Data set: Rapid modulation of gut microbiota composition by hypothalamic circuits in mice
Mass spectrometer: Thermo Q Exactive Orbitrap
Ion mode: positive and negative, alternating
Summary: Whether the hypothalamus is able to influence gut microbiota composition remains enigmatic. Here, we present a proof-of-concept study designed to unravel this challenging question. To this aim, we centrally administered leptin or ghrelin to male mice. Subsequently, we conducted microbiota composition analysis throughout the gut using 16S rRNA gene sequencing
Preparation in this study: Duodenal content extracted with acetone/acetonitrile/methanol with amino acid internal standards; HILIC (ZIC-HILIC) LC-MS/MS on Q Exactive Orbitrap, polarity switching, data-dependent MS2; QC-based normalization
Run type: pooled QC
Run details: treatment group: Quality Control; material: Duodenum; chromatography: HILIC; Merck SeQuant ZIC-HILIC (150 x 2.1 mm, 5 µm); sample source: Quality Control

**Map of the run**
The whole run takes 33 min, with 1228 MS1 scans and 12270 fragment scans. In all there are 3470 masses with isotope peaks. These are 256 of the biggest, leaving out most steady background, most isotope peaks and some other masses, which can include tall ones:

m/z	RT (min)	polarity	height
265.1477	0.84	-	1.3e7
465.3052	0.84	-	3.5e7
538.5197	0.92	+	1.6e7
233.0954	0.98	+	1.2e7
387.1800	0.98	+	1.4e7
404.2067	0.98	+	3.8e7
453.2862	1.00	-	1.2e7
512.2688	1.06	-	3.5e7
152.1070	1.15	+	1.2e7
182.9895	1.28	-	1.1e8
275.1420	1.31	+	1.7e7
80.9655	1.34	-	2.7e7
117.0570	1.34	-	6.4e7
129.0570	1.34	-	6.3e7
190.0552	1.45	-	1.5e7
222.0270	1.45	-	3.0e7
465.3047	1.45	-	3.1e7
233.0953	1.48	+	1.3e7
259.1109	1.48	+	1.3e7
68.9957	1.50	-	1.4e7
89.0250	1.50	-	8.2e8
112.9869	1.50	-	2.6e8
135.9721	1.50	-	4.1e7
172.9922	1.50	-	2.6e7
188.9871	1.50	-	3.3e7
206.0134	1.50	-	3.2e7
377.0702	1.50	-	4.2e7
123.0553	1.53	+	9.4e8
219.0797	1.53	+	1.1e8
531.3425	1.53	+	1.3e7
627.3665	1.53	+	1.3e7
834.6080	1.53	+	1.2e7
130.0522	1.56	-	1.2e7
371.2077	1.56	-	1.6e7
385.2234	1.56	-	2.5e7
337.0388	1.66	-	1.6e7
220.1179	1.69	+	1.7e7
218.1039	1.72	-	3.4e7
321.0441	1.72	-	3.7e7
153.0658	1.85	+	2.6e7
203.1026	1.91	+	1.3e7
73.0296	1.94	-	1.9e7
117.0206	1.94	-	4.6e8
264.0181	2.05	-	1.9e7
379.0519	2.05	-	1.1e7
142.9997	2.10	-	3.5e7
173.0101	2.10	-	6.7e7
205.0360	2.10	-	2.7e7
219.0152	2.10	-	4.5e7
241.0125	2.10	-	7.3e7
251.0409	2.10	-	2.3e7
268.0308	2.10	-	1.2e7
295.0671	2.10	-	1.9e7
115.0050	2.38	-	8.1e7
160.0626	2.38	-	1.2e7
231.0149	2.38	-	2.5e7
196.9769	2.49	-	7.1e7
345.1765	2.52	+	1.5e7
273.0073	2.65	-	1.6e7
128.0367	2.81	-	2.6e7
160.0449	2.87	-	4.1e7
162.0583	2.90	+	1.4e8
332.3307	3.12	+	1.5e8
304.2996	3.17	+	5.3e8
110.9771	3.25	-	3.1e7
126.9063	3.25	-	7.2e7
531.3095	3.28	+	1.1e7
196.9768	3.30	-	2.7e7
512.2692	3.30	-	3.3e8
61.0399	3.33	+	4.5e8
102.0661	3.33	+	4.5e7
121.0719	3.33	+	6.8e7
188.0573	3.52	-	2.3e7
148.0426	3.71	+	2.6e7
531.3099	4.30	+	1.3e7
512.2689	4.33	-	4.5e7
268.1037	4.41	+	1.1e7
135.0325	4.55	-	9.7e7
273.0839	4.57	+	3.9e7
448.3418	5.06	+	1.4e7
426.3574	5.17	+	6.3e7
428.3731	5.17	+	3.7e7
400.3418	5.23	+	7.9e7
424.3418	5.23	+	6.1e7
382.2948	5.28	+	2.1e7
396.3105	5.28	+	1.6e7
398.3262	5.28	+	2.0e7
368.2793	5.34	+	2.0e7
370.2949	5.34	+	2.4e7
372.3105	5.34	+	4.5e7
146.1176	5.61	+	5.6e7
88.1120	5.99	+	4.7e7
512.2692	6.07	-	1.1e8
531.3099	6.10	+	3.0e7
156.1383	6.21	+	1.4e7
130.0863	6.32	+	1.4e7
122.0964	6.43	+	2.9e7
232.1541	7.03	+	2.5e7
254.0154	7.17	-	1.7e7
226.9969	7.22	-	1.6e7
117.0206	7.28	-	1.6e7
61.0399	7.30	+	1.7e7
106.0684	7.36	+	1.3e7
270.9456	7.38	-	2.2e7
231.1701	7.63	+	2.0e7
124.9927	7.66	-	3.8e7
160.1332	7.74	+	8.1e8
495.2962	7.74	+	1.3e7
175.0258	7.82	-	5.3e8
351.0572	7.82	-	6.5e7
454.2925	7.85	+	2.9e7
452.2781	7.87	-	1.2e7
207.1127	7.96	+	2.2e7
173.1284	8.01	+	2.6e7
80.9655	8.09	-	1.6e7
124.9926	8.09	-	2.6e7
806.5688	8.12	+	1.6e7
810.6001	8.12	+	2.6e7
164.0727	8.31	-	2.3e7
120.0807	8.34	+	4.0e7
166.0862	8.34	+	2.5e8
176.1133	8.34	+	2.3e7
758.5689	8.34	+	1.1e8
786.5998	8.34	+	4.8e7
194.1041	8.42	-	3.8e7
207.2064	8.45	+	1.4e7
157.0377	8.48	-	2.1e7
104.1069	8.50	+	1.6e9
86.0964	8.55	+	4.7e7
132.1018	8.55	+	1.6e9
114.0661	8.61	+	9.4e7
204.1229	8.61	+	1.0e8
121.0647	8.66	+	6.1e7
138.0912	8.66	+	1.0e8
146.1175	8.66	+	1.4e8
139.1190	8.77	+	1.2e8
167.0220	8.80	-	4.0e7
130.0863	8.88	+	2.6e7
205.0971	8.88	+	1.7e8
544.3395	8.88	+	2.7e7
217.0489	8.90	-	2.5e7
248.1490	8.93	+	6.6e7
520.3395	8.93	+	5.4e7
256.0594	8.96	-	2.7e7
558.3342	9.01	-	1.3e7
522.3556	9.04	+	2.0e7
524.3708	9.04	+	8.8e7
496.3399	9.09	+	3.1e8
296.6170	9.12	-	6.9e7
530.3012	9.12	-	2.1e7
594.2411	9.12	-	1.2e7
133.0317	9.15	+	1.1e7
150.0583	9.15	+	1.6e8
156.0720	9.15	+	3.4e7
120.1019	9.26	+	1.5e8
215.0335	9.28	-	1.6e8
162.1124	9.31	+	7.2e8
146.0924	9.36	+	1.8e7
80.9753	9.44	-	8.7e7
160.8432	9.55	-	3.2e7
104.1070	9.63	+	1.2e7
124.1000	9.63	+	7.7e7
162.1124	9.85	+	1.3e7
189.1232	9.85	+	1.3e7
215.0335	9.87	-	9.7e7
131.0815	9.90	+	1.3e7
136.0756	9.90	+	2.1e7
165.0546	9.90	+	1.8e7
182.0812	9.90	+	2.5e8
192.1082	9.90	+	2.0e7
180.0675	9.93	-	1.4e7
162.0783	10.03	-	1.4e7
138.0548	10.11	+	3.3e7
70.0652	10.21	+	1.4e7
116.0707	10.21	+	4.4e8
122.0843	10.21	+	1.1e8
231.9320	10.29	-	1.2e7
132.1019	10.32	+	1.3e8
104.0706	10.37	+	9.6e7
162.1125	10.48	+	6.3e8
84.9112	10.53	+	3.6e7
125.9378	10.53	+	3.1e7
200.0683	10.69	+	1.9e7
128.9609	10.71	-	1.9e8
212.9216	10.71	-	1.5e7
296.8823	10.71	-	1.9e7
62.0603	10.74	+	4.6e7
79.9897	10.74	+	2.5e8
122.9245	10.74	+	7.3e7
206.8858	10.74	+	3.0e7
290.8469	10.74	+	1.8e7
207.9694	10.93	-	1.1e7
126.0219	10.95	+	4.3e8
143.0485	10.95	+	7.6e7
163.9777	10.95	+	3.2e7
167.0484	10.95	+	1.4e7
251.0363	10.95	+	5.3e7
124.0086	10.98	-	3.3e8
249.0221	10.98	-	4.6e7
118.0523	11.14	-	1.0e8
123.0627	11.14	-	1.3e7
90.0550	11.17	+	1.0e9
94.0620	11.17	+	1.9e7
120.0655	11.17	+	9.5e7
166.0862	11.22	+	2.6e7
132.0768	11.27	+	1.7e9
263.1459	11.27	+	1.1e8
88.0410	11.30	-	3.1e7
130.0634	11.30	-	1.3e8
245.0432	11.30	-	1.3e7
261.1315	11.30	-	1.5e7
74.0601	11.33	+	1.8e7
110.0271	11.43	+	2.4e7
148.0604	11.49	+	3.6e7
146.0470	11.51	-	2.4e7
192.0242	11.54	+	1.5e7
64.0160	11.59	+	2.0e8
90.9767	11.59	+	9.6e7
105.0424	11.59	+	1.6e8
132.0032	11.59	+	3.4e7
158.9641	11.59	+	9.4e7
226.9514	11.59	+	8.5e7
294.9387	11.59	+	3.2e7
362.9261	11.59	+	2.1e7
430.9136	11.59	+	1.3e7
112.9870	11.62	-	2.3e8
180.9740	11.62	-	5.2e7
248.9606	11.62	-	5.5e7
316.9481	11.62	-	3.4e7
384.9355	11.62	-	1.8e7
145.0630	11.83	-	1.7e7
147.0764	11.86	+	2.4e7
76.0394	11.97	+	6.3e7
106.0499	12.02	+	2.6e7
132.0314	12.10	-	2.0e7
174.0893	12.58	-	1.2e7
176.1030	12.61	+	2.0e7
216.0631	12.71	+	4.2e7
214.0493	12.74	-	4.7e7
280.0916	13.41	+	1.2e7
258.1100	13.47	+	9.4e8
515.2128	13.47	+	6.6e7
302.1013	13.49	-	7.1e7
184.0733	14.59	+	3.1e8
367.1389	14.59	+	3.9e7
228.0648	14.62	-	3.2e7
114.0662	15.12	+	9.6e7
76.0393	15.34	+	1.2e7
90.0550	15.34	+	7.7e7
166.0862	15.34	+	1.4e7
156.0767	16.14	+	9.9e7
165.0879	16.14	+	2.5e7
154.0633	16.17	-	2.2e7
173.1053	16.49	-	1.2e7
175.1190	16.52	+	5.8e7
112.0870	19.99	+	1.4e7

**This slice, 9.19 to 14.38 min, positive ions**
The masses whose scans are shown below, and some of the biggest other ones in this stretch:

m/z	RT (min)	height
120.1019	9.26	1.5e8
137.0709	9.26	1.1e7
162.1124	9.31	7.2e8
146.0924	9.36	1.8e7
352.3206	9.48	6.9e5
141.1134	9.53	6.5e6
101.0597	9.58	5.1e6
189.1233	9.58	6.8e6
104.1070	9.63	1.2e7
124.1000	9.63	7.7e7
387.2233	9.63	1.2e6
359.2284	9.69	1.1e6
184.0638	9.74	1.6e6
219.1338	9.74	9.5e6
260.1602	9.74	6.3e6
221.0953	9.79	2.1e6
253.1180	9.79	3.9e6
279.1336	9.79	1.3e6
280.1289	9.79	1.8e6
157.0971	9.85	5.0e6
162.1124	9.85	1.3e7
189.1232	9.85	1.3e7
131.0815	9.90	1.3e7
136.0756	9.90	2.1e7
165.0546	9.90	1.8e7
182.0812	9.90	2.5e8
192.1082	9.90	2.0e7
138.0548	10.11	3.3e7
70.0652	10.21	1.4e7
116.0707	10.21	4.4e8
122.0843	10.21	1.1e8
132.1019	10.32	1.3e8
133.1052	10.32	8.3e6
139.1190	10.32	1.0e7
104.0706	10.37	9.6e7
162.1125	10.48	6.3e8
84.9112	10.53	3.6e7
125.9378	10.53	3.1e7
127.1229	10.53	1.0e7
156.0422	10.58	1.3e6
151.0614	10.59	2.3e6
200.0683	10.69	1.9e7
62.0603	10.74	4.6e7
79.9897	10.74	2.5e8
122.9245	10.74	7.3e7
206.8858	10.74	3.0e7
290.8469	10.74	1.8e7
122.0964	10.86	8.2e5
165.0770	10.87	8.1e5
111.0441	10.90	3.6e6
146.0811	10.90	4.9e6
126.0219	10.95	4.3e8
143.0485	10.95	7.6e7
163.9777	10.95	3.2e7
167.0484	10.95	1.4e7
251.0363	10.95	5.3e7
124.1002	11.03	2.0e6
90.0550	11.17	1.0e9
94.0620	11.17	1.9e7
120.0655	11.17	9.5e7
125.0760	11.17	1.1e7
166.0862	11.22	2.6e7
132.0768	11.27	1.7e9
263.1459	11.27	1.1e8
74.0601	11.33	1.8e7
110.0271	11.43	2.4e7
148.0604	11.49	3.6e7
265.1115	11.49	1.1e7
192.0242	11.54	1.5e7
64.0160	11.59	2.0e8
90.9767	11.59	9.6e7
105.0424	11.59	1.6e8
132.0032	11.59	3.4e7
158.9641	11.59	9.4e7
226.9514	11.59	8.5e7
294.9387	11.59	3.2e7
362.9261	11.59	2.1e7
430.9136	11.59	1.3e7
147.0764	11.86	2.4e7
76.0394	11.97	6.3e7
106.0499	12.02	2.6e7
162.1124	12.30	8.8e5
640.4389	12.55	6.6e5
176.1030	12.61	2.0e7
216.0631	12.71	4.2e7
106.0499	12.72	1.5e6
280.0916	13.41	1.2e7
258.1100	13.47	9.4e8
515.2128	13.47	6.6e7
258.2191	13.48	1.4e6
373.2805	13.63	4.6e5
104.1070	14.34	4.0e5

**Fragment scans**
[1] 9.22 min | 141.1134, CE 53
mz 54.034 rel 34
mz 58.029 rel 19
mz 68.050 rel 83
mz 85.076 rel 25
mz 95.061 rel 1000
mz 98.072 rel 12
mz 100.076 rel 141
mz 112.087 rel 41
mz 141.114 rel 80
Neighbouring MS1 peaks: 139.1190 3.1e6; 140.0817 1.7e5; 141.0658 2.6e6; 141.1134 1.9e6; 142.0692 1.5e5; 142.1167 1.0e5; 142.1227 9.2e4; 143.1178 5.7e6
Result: Ion C6H13N4+, likely [M+H]+ of C6H12N4; structure open.
Peaks: 68.050 = C4H6N+ (C2H7N3 lost); 95.061 = C5H7N2+ (CH6N2 lost); 112.087 = C5H10N3+ (CH3N lost); 141.114 = C6H13N4+ (precursor)
Candidates for C6H12N4 [M+H]+, with the chance of each: Methenamine, C1N2CN3CN1CN(C2)C3 0.49; 1,3,5-triazatricyclo[3.3.1.03,7]nonan-7-amine, NC12CN3CN(CN1C3)C2 0.12; 1,2,3,4,5,6,7,8-octahydropyrazino[2,3-b]pyrazine, C1CNC2=C(N1)NCCN2 0.04; not listed 0.35

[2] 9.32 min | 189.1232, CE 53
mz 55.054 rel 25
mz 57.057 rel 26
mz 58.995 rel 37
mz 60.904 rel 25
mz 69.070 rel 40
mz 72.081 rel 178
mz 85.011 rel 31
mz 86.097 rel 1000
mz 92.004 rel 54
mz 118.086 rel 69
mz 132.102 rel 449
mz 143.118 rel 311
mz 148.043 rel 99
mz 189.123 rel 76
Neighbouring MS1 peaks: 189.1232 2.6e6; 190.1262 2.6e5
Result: Ion C8H17N2O3+, likely [M+H]+ of C8H16N2O3; structure open. Likely class: Carboxylic acids and derivatives.
Peaks: 72.081 = C4H10N+ (C4H7NO3 lost); 86.097 = C5H12N+ (C3H5NO3 lost); 118.086 = C5H12NO2+ (C3H5NO lost); 132.102 = C6H14NO2+ (C2H3NO lost); 143.118 = C7H15N2O+ (CH2O2 lost); 189.123 = C8H17N2O3+ (precursor)
Candidates for C8H16N2O3 [M+H]+, with the chance of each: Gly-Ile, CCC(C)C(NC(=O)CN)C(=O)O 0.15; Gly-Leu, CC(C)CC(NC(=O)CN)C(=O)O 0.12; not listed 0.73

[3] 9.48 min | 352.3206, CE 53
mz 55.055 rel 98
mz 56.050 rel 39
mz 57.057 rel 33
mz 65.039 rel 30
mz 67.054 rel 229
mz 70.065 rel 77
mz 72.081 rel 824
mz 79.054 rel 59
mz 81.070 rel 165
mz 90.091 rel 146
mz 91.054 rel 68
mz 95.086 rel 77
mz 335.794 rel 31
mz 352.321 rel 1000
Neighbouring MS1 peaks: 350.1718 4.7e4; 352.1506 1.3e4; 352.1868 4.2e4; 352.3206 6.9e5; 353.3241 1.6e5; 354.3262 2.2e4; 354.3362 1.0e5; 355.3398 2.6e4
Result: [M+H]+ of C22H41NO2; a weak lead is 2-(dimethylamino)ethyl (9Z,12Z)-octadeca-9,12-dienoate, CCCCCC=CCC=CCCCCCCCC(=O)OCCN(C)C or something close to it. Likely class: Fatty Acyls.
Peaks: 55.055 = C4H7+; 56.050 = C3H6N+; 67.054 = C5H7+; 70.065 = C4H8N+; 72.081 = C4H10N+; 79.054 = C6H7+; 81.070 = C6H9+; 90.091 = C4H12NO+; 91.054 = C7H7+; 95.086 = C7H11+; 352.321 = C22H42NO2+ (precursor)

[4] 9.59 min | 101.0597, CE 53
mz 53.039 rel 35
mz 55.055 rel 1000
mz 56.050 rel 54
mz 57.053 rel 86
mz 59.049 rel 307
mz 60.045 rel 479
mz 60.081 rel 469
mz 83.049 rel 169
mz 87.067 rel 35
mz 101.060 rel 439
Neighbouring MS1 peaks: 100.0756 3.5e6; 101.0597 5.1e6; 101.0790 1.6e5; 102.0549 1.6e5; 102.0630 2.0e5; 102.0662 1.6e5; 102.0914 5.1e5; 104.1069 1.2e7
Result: Ion C5H9O2+, likely [M+H]+ of C5H8O2; structure open.
Peaks: 55.055 = C4H7+ (CH2O2 lost); 59.049 = C3H7O+ (C2H2O lost); 83.049 = C5H7O+ (H2O lost); 101.060 = C5H9O2+ (precursor)
Candidates for C5H8O2 [M+H]+, with the chance of each: 5-valerolactone, O=C1CCCCO1 0.38; 4-pentenoic acid, C=CCCC(=O)O 0.12; Gamma-Valerolactone, CC1CCC(=O)O1 0.07; not listed 0.43

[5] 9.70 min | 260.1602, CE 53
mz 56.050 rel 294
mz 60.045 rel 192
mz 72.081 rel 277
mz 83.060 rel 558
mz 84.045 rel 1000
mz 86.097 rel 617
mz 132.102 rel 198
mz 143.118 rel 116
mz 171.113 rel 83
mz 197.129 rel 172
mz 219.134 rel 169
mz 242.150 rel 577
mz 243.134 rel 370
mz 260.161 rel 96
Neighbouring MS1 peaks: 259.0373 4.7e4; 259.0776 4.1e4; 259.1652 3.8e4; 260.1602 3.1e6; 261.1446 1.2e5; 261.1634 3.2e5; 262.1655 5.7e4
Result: Ion C11H22N3O4+, likely [M+H]+ of C11H21N3O4; structure open. Likely class: Carboxylic acids and derivatives.
Peaks: 56.050 = C3H6N+; 60.045 = C2H6NO+; 72.081 = C4H10N+ (C7H12N2O4 lost); 83.060 = C4H7N2+ (C7H15NO4 lost); 84.045 = C4H6NO+ (C7H16N2O3 lost); 86.097 = C5H12N+ (C6H10N2O4 lost); 132.102 = C6H14NO2+ (C5H8N2O2 lost); 143.118 = C7H15N2O+ (C4H7NO3 lost); 171.113 = C8H15N2O2+ (C3H7NO2 lost); 197.129 = C10H17N2O2+ (CH5NO2 lost); 219.134 = C9H19N2O4+ (C2H3N lost); 242.150 = C11H20N3O3+ (H2O lost); 243.134 = C11H19N2O4+ (NH3 lost); 260.161 = C11H22N3O4+ (precursor)
Candidates for C11H21N3O4 [M+H]+, with the chance of each: Gln-Ile, CCC(C)C(NC(=O)C(N)CCC(N)=O)C(=O)O 0.13; Gln-Leu, CC(C)CC(NC(=O)C(N)CCC(N)=O)C(=O)O 0.04; not listed 0.83

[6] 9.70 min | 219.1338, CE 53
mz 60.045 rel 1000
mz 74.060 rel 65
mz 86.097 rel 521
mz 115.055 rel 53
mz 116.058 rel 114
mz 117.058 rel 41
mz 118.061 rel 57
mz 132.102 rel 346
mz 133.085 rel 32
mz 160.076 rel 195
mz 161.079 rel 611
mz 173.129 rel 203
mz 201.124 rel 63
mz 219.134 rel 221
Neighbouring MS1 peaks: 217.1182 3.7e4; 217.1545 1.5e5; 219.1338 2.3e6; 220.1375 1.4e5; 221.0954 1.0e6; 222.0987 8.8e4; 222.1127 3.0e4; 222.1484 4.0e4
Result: Elutes with scan 5, which has this ion among its fragments, so it may be a piece formed before the scan. From this scan alone: The ion is C9H19N2O4+. Likely class: Carboxylic acids and derivatives.
Peaks: 60.045 = C2H6NO+ (C7H13NO3 lost); 74.060 = C3H8NO+ (C6H11NO3 lost); 86.097 = C5H12N+ (C4H7NO4 lost); 132.102 = C6H14NO2+ (C3H5NO2 lost); 173.129 = C8H17N2O2+ (CH2O2 lost); 201.124 = C9H17N2O3+ (H2O lost); 219.134 = C9H19N2O4+ (precursor)

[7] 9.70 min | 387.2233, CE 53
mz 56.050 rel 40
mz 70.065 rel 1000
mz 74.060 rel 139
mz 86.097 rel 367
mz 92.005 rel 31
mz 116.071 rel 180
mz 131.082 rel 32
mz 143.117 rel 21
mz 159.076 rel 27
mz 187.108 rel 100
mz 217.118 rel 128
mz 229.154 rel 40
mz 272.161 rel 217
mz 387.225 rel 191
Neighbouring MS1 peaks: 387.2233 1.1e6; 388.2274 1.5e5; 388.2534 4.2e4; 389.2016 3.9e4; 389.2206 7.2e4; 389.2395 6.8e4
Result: Ion C17H31N4O6+, likely [M+H]+ of C17H30N4O6; structure open. Likely class: Polypeptides.
Peaks: 56.050 = C3H6N+; 70.065 = C4H8N+; 74.060 = C3H8NO+; 86.097 = C5H12N+; 116.071 = C5H10NO2+; 187.108 = C8H15N2O3+; 217.118 = C9H17N2O4+ (C8H14N2O2 lost); 229.154 = C11H21N2O3+ (C6H10N2O3 lost); 272.161 = C12H22N3O4+ (C5H9NO2 lost); 387.225 = C17H31N4O6+ (precursor)

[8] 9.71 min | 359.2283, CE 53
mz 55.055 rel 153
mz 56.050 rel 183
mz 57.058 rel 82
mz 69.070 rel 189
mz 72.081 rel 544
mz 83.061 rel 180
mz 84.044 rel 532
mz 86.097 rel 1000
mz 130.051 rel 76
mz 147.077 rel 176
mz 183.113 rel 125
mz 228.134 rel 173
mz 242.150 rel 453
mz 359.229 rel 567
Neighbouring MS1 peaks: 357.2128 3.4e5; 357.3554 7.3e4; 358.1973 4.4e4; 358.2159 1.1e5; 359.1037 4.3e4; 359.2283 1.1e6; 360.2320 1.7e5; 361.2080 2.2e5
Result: Ion C16H31N4O5+, likely [M+H]+ of C16H30N4O5; structure open. Likely class: Carboxylic acids and derivatives.
Peaks: 55.055 = C4H7+; 56.050 = C3H6N+; 69.070 = C5H9+; 72.081 = C4H10N+; 83.061 = C4H7N2+; 84.044 = C4H6NO+; 86.097 = C5H12N+; 130.051 = C5H8NO3+; 147.077 = C5H11N2O3+; 183.113 = C9H15N2O2+ (C7H16N2O3 lost); 228.134 = C10H18N3O3+ (C6H13NO2 lost); 242.150 = C11H20N3O3+ (C5H11NO2 lost); 359.229 = C16H31N4O5+ (precursor)
Candidates for C16H30N4O5 [M+H]+, with the chance of each: Ile-Gln-Val, CCC(C)C(N)C(=O)NC(CCC(N)=O)C(=O)NC(C(=O)O)C(C)C 0.49; not listed 0.51

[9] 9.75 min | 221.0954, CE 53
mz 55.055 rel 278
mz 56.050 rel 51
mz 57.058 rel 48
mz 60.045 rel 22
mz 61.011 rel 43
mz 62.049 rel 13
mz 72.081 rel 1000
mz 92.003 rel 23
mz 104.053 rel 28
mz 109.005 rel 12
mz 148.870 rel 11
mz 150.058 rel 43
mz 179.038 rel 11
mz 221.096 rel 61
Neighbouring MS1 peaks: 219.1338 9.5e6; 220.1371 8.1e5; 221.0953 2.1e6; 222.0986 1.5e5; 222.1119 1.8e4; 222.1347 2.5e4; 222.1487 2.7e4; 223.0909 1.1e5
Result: Ion C8H17N2O3S+, likely [M+H]+ of C8H16N2O3S; structure open. Likely class: Carboxylic acids and derivatives.
Peaks: 55.055 = C4H7+ (C4H10N2O3S lost); 56.050 = C3H6N+ (C5H11NO3S lost); 61.011 = C2H5S+ (C6H12N2O3 lost); 72.081 = C4H10N+ (C4H7NO3S lost); 150.058 = C5H12NO2S+ (C3H5NO lost); 221.096 = C8H17N2O3S+ (precursor)
Candidates for C8H16N2O3S [M+H]+, with the chance of each: Val-Cys, CC(C)C(N)C(=O)NC(CS)C(=O)O 0.20; not listed 0.80

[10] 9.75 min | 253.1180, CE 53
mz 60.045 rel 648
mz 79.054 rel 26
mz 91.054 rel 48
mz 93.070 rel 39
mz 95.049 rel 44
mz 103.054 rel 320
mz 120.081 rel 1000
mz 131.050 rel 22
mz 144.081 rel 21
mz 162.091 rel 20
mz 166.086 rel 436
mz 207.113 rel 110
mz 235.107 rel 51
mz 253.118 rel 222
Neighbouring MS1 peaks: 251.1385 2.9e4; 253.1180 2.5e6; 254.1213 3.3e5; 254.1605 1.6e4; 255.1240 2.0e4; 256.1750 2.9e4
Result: C12H16N2O4, [M+H]+: Ser-phe or an isomer (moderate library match). NC(CO)C(=O)NC(Cc1ccccc1)C(=O)O. Class: Organic acids and derivatives > Carboxylic acids and derivatives.
Peaks: 60.045 = C2H6NO+ (C10H11NO3 lost); 120.081 = C8H10N+ (C4H7NO4 lost); 131.050 = C9H7O+ (C3H10N2O3 lost); 144.081 = C10H10N+ (C2H7NO4 lost); 162.091 = C10H12NO+ (C2H5NO3 lost); 166.086 = C9H12NO2+ (C3H5NO2 lost); 207.113 = C11H15N2O2+ (CH2O2 lost); 235.107 = C12H15N2O3+ (H2O lost); 253.118 = C12H17N2O4+ (precursor)

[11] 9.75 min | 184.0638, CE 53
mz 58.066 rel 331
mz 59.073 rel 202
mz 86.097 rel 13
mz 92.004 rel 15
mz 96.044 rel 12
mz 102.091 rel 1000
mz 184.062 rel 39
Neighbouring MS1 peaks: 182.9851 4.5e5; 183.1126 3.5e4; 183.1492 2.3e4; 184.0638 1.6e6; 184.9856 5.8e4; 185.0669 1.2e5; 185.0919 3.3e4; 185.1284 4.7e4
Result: The ion is C5H14NO4S+. Likely class: Organic sulfonic acids and derivatives.
Peaks: 58.066 = C3H8N+ (C2H6O4S lost); 102.091 = C5H12NO+ (H2O3S lost); 184.062 = C5H14NO4S+ (precursor)

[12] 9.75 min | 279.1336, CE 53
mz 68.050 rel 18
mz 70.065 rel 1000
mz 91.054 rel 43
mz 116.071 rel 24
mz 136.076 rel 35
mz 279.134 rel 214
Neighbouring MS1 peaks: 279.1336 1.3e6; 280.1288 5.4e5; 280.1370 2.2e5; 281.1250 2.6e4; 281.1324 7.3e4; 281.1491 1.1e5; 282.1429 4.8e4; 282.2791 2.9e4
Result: Ion C14H19N2O4+, likely [M+H]+ of C14H18N2O4; structure open. Likely class: Carboxylic acids and derivatives.
Peaks: 70.065 = C4H8N+; 91.054 = C7H7+ (C7H12N2O4 lost); 279.134 = C14H19N2O4+ (precursor)
Candidates for C14H18N2O4 [M+H]+, with the chance of each: prolyltyrosine, O=C(O)C(Cc1ccc(O)cc1)NC(=O)C1CCCN1 0.46; not listed 0.54

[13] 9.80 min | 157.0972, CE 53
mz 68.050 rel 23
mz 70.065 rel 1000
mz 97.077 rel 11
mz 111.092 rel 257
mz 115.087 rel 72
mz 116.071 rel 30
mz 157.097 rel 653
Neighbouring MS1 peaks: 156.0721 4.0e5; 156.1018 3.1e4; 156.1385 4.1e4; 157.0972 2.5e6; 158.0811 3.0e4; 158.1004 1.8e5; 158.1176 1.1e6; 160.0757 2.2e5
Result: Ion C7H13N2O2+, likely [M+H]+ of C7H12N2O2; structure open. Likely class: Carboxylic acids and derivatives.
Peaks: 70.065 = C4H8N+ (C3H5NO2 lost); 111.092 = C6H11N2+ (CH2O2 lost); 115.087 = C5H11N2O+ (C2H2O lost); 157.097 = C7H13N2O2+ (precursor)
Candidates for C7H12N2O2 [M+H]+, with the chance of each: 4-Homoectoine, CC1=NCCCC(C(=O)O)N1 0.18; not listed 0.82

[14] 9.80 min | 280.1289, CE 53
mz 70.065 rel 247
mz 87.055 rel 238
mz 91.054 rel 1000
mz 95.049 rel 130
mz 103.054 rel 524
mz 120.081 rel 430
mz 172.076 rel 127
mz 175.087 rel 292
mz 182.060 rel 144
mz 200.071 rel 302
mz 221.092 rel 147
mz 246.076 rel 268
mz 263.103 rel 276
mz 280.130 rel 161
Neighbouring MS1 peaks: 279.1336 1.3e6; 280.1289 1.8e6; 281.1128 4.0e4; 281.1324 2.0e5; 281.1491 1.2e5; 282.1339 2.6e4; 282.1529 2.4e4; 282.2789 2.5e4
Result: [M+H]+ of C13H17N3O4. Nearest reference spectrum asparaginyl-phenylalanine, N(C(=O)C(N)CC(N)=O)C(Cc1ccccc1)C(=O)O; the fit is partial, so an isomer is as likely. Compound class: Organic acids and derivatives / Carboxylic acids and derivatives.
Peaks: 70.065 = C4H8N+; 87.055 = C3H7N2O+ (C10H11NO3 lost); 91.054 = C7H7+ (C6H11N3O4 lost); 103.054 = C8H7+ (C5H11N3O4 lost); 120.081 = C8H10N+ (C5H8N2O4 lost); 172.076 = C11H10NO+ (C2H8N2O3 lost); 175.087 = C10H11N2O+ (C3H7NO3 lost); 182.060 = C12H8NO+; 200.071 = C12H10NO2+; 221.092 = C11H13N2O3+ (C2H5NO lost); 263.103 = C13H15N2O4+ (NH3 lost); 280.130 = C13H18N3O4+ (precursor)

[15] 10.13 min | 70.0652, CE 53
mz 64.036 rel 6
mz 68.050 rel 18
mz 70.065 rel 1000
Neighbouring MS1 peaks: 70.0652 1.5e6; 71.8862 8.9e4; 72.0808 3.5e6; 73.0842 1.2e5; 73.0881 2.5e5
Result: The ion is C4H8N+. A better scan would help confirm this.

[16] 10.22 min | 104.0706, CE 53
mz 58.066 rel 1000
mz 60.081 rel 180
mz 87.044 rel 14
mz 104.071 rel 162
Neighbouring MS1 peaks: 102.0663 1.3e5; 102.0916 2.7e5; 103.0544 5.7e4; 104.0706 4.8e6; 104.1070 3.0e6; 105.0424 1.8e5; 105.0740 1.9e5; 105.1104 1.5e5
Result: Ion C4H10NO2+, likely [M+H]+ of C4H9NO2; structure open. Likely class: Carboxylic acids and derivatives.
Peaks: 58.066 = C3H8N+ (CH2O2 lost); 60.081 = C3H10N+ (CO2 lost); 104.071 = C4H10NO2+ (precursor)
Candidates for C4H9NO2 [M+H]+, with the chance of each: Dimethylglycine, CN(C)CC(=O)O 0.27; N-Ethylglycine, CCNCC(=O)O 0.04; 3-amino-1-hydroxybutan-2-one, CC(N)C(=O)CO 0.03; not listed 0.66

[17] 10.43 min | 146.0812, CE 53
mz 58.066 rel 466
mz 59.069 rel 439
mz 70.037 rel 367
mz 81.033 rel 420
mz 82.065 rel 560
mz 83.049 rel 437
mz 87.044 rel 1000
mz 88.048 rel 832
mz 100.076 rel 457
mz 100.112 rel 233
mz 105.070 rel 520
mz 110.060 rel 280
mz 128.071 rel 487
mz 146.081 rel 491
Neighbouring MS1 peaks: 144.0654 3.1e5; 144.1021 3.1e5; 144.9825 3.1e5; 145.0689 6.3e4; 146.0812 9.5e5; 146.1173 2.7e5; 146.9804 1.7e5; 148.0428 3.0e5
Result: Ion C6H12NO3+, likely [M+H]+ of C6H11NO3; structure open.
Peaks: 58.066 = C3H8N+ (C3H4O3 lost); 81.033 = C5H5O+; 82.065 = C5H8N+ (CH2O2 + H2O lost); 83.049 = C5H7O+ (CH5NO2 lost); 87.044 = C4H7O2+ (C2H5NO lost); 100.076 = C5H10NO+ (CH2O2 lost); 110.060 = C6H8NO+ (2 H2O lost); 128.071 = C6H10NO2+ (H2O lost); 146.081 = C6H12NO3+ (precursor)

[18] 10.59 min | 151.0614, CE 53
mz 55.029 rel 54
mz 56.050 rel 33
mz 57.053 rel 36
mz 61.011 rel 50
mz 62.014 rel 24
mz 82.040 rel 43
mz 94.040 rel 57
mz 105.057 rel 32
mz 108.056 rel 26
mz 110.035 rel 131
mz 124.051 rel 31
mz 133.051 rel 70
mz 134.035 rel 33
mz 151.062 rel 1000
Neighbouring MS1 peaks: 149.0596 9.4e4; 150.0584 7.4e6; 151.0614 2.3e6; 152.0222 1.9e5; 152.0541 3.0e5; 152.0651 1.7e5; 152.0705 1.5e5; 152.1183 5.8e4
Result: The ion is C5H12NO2S+. The selected precursor is its M+1 isotope peak.

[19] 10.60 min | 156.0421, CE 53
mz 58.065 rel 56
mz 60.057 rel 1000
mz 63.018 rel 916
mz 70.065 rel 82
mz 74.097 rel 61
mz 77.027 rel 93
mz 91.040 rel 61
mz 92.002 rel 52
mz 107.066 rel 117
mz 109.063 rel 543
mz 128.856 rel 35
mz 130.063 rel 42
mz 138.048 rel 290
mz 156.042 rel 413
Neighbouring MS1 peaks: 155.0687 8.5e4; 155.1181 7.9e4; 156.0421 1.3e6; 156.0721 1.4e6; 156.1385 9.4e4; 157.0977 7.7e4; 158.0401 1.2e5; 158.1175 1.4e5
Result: The ion is C5H11KNO2+. Another ion of the same compound would help confirm this. Much of the strong signal is not assigned to this ion. The spectrum may be mixed.

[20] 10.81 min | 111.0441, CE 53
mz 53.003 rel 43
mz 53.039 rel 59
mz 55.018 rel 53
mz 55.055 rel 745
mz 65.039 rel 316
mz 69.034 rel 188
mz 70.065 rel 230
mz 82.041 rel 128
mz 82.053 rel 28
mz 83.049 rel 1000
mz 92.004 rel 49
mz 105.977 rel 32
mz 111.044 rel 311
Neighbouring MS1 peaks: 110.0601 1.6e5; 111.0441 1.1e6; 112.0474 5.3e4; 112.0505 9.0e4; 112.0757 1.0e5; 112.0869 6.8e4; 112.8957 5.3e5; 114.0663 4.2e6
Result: Neutral losses: CO to 83.049, C2H2O to 69.034, CH2O2 to 65.039. Low-mass fragments fit 83.049 C5H7O+, 69.034 C4H5O+, 65.039 C5H5+, 55.055 C4H7+, 55.018 C3H3O+, 53.039 C4H5+.

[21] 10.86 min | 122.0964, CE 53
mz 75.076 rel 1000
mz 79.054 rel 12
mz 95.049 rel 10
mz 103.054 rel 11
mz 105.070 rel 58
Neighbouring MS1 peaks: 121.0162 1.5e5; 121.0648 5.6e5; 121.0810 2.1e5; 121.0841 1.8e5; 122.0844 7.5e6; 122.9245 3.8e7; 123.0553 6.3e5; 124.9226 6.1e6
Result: The ion is C8H12N+. A better scan would help confirm this. Much of the strong signal is not assigned to this ion. The spectrum may be mixed.

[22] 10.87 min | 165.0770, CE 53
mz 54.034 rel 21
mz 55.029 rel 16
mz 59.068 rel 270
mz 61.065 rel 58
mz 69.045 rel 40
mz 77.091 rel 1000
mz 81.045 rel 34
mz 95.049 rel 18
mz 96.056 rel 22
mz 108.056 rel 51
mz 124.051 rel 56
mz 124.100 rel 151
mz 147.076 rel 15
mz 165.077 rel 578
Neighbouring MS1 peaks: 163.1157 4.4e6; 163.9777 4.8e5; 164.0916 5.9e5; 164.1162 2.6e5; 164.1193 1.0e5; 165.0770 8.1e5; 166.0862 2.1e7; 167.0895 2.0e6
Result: Low-mass fragments fit 124.051 C5H6N3O+, 108.056 C5H6N3+, 61.065 C3H9O+.

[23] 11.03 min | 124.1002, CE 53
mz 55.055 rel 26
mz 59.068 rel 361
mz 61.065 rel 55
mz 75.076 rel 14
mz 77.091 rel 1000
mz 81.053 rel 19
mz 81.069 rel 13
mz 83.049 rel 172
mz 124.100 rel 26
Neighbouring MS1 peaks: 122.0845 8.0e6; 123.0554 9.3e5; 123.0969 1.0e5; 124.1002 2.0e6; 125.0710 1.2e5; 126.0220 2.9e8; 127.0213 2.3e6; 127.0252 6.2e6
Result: Unknown.

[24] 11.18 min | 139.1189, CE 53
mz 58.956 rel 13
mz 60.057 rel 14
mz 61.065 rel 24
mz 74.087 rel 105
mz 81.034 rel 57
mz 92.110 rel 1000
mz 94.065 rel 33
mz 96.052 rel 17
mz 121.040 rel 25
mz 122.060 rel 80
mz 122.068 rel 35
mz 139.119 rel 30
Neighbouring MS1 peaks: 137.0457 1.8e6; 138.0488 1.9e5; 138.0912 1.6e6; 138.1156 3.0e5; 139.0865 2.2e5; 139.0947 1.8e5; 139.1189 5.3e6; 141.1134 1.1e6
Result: No annotation.

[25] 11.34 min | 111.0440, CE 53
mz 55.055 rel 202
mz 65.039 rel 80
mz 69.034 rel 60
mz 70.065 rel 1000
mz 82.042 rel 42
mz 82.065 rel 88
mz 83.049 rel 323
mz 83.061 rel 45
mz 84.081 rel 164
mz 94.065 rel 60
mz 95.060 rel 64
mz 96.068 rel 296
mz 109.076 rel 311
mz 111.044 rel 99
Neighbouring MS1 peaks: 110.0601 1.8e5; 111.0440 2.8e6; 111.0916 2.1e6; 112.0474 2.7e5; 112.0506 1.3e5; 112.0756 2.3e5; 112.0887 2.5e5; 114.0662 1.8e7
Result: Neutral losses: CO to 83.049. Low-mass fragments fit 83.049 C5H7O+, 69.034 C4H5O+, 65.039 C5H5+, 55.055 C4H7+.

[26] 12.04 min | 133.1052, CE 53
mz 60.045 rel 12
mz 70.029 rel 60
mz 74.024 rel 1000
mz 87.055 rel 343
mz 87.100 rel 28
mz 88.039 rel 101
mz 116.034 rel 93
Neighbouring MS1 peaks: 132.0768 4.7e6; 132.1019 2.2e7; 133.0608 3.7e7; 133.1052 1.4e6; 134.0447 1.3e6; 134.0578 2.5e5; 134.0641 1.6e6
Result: Ion C6H14NO2+, likely [M+H]+ of C6H13NO2; structure open. Likely class: Carboxylic acids and derivatives. The selected precursor is its M+1 isotope peak. The spectrum may be mixed.

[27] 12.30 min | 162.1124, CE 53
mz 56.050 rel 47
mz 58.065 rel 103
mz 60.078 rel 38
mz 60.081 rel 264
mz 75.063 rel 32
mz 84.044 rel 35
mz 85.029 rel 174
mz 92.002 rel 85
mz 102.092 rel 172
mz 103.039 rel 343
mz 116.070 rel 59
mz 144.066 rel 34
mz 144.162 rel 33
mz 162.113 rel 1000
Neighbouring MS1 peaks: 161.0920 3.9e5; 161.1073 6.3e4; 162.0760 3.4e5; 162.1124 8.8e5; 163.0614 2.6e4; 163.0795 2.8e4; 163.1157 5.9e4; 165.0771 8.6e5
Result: The ion is C7H16NO3+. A better scan would help confirm this.
Peaks: 56.050 = C3H6N+ (C4H10O3 lost); 58.065 = C3H8N+ (C4H8O3 lost); 60.081 = C3H10N+ (C4H6O3 lost); 84.044 = C4H6NO+; 85.029 = C4H5O2+; 102.092 = C5H12NO+ (C2H4O2 lost); 103.039 = C4H7O3+ (C3H9N lost); 116.070 = C5H10NO2+ (C2H6O lost); 162.113 = C7H16NO3+ (precursor)

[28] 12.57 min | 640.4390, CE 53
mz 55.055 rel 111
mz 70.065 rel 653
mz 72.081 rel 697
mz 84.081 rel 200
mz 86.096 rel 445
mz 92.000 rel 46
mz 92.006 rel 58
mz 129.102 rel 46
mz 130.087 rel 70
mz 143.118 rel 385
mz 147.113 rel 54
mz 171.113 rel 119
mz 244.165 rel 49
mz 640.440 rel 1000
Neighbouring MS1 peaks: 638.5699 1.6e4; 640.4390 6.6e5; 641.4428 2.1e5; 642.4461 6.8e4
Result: Ion C31H58N7O7+, likely [M+H]+ of C31H57N7O7; structure open. A better scan would help confirm this.
Peaks: 55.055 = C4H7+; 70.065 = C4H8N+; 72.081 = C4H10N+; 84.081 = C5H10N+; 86.096 = C5H12N+; 129.102 = C6H13N2O+; 130.087 = C6H12NO2+; 143.118 = C7H15N2O+; 147.113 = C6H15N2O2+; 171.113 = C8H15N2O2+; 244.165 = C11H22N3O3+; 640.440 = C31H58N7O7+ (precursor)

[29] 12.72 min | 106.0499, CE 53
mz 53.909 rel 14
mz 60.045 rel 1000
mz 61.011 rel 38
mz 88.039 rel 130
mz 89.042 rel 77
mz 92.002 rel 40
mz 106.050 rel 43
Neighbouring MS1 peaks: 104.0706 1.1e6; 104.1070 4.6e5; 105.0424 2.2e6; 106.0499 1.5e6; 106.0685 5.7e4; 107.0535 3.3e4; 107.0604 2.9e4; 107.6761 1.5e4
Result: [M+H]+ of C3H7NO3, probably SERINE, NC(CO)C(=O)O. Likely class: Carboxylic acids and derivatives.
Peaks: 60.045 = C2H6NO+ (CH2O2 lost); 88.039 = C3H6NO2+ (H2O lost); 106.050 = C3H8NO3+ (precursor)
Candidates for C3H7NO3 [M+H]+, with the chance of each: SERINE, NC(CO)C(=O)O 0.79; not listed 0.21

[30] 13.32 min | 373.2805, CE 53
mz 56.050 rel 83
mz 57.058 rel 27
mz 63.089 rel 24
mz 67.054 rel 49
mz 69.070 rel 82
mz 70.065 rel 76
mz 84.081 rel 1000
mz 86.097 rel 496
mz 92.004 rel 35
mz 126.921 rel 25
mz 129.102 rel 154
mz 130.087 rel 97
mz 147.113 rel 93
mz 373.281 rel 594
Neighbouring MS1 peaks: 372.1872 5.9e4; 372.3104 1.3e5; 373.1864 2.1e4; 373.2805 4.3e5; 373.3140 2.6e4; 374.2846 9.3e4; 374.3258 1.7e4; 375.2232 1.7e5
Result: [M+H]+ of C18H36N4O4; a weak lead is Leu-Lys-Leu, CC(C)CC(N)C(=O)NC(CCCCN)C(=O)NC(CC(C)C)C(=O)O or something close to it. Likely class: Polypeptides.
Peaks: 56.050 = C3H6N+; 67.054 = C5H7+; 69.070 = C5H9+; 70.065 = C4H8N+; 84.081 = C5H10N+; 86.097 = C5H12N+; 129.102 = C6H13N2O+; 130.087 = C6H12NO2+; 147.113 = C6H15N2O2+; 373.281 = C18H37N4O4+ (precursor)

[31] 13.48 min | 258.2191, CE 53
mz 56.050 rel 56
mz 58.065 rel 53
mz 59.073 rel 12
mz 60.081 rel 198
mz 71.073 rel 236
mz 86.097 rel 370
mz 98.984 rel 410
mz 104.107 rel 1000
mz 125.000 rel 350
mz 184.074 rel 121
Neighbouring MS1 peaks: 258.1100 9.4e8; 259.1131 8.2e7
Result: Low-mass fragments fit 104.107 C5H14NO+, 86.097 C5H12N+, 60.081 C3H10N+, 58.065 C3H8N+, 56.050 C3H6N+. Commonly read as 104.107 (choline), though other structures fit. The spectrum may be mixed.

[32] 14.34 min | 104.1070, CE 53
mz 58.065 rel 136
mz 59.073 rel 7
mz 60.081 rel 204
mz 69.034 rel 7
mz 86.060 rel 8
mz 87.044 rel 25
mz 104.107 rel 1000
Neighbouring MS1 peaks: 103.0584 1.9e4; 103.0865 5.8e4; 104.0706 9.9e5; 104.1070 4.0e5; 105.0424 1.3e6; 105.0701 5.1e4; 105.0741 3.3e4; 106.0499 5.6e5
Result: [M]+ of C5H14NO; a weak lead is Choline, C[N+](C)(C)CCO or something close to it. Likely class: Organonitrogen compounds. The spectrum may be mixed.
Peaks: 58.065 = C3H8N+ (C2H6O lost); 60.081 = C3H10N+ (C2H4O lost); 104.107 = C5H14NO+ (precursor)
Candidates for C5H14NO [M]+, with the chance of each: Choline, C[N+](C)(C)CCO 0.46; not listed 0.54

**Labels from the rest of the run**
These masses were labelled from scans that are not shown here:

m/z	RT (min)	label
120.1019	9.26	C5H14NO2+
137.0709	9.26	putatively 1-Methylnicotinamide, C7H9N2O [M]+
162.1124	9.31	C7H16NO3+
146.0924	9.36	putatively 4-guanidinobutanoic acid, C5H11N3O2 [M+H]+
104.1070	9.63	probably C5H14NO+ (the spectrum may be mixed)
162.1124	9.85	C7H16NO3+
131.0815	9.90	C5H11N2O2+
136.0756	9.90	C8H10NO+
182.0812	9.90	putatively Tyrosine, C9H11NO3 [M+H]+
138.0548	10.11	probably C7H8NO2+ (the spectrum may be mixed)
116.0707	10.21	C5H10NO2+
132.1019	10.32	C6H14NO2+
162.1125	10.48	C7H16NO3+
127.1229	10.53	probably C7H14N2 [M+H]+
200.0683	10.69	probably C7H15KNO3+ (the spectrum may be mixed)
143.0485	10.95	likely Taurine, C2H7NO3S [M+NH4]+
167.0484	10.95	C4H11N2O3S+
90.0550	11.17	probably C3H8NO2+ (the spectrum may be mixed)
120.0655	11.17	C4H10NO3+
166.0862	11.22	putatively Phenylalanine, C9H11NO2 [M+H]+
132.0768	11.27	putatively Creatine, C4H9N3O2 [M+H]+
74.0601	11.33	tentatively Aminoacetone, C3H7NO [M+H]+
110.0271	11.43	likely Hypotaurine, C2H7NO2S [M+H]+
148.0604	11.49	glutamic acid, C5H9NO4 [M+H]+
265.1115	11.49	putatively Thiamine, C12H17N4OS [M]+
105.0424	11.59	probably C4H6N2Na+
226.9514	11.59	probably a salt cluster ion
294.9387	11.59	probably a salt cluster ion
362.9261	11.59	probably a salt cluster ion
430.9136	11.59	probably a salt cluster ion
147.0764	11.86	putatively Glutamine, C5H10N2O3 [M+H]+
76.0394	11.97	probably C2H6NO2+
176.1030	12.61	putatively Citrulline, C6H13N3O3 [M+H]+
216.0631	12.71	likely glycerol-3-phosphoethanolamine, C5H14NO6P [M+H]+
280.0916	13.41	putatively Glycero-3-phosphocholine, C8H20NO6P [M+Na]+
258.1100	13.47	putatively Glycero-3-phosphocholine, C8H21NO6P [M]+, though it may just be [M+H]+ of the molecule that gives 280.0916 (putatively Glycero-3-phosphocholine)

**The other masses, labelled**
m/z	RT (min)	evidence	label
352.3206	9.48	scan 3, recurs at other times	tentatively 2-(dimethylamino)ethyl (9Z,12Z)-octadeca-9,12-dienoate or an isomer, C22H41NO2 [M+H]+ (perhaps background, or a peak's tail)
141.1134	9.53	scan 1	probably C6H12N4 [M+H]+
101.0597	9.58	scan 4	probably C5H8O2 [M+H]+
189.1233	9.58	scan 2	probably C8H16N2O3 [M+H]+
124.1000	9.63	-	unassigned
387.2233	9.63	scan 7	probably C17H30N4O6 [M+H]+
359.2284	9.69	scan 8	probably C16H30N4O5 [M+H]+
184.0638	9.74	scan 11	C5H14NO4S+
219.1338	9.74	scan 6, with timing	C9H19N2O4+, probably an in-source fragment of the molecule that gives 260.1602 (C11H21N3O4)
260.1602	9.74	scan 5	probably C11H21N3O4 [M+H]+
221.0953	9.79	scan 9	probably C8H16N2O3S [M+H]+
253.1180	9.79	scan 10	tentatively Ser-phe or an isomer, C12H16N2O4 [M+H]+
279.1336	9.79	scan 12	probably C14H18N2O4 [M+H]+
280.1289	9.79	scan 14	tentatively asparaginyl-phenylalanine or an isomer, C13H17N3O4 [M+H]+
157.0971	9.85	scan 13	probably C7H12N2O2 [M+H]+
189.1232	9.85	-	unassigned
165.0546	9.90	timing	probably [M+H-NH3]+ of the molecule that gives 182.0812 (putatively Tyrosine)
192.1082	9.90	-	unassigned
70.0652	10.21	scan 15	probably C4H8N+
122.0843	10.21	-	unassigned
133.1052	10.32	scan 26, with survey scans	probably an isotope peak of 132.1019
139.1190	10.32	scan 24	unassigned
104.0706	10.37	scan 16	probably C4H9NO2 [M+H]+
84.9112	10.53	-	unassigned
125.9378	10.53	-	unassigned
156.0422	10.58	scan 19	probably C5H11KNO2+ (the spectrum may be mixed)
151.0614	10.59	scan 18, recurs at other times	perhaps an isotope peak of C5H12NO2S+ (perhaps background, or a peak's tail)
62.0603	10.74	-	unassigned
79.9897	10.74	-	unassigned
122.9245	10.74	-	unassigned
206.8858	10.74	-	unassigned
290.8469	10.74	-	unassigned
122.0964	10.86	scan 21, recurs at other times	probably C8H12N+ (the spectrum may be mixed) (perhaps background, or a peak's tail)
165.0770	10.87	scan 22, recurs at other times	unassigned (perhaps background, or a peak's tail)
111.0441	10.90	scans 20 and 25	unassigned
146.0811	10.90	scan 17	probably C6H11NO3 [M+H]+
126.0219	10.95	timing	probably [M+H]+ of the molecule that gives 143.0485 (likely Taurine)
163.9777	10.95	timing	probably [M+K]+ of the molecule that gives 143.0485 (likely Taurine)
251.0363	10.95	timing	probably [2M+H]+ of the molecule that gives 143.0485 (likely Taurine)
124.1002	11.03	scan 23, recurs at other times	unassigned (perhaps background, or a peak's tail)
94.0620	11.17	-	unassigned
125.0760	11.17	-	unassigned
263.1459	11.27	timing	probably [2M+H]+ of the molecule that gives 132.0768 (putatively Creatine)
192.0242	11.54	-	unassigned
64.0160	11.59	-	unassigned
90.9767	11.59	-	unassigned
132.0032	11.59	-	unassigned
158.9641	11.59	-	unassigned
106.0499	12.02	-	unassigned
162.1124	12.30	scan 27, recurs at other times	probably C7H16NO3+ (perhaps background, or a peak's tail)
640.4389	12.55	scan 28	probably C31H57N7O7 [M+H]+
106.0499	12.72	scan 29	likely SERINE, C3H7NO3 [M+H]+
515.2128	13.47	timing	probably [2M+H]+ of the molecule that gives 280.0916 (putatively Glycero-3-phosphocholine)
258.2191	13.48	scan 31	unassigned
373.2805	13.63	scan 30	tentatively Leu-Lys-Leu or an isomer, C18H36N4O4 [M+H]+
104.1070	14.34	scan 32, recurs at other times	tentatively Choline or an isomer, C5H14NO [M]+ (the spectrum may be mixed) (perhaps background, or a peak's tail)

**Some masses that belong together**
- At 9.74 min, 2 masses probably come from one molecule, C11H21N3O4: 260.1602 [M+H]+ and 219.1338 fragment.
- At 9.90 min, 2 masses probably come from one molecule, putatively Tyrosine (C9H11NO3): 182.0812 [M+H]+ and 165.0546 [M+H-NH3]+.
- At 10.95 min, 4 masses probably come from one molecule, likely Taurine (C2H7NO3S): 143.0485 [M+NH4]+, 126.0219 [M+H]+, 163.9777 [M+K]+ and 251.0363 [2M+H]+.
- At 11.27 min, 2 masses probably come from one molecule, putatively Creatine (C4H9N3O2): 132.0768 [M+H]+ and 263.1459 [2M+H]+.
- At 13.41 min, 2 masses probably come from one molecule, putatively Glycero-3-phosphocholine (C8H20NO6P): 280.0916 [M+Na]+ and 515.2128 [2M+H]+.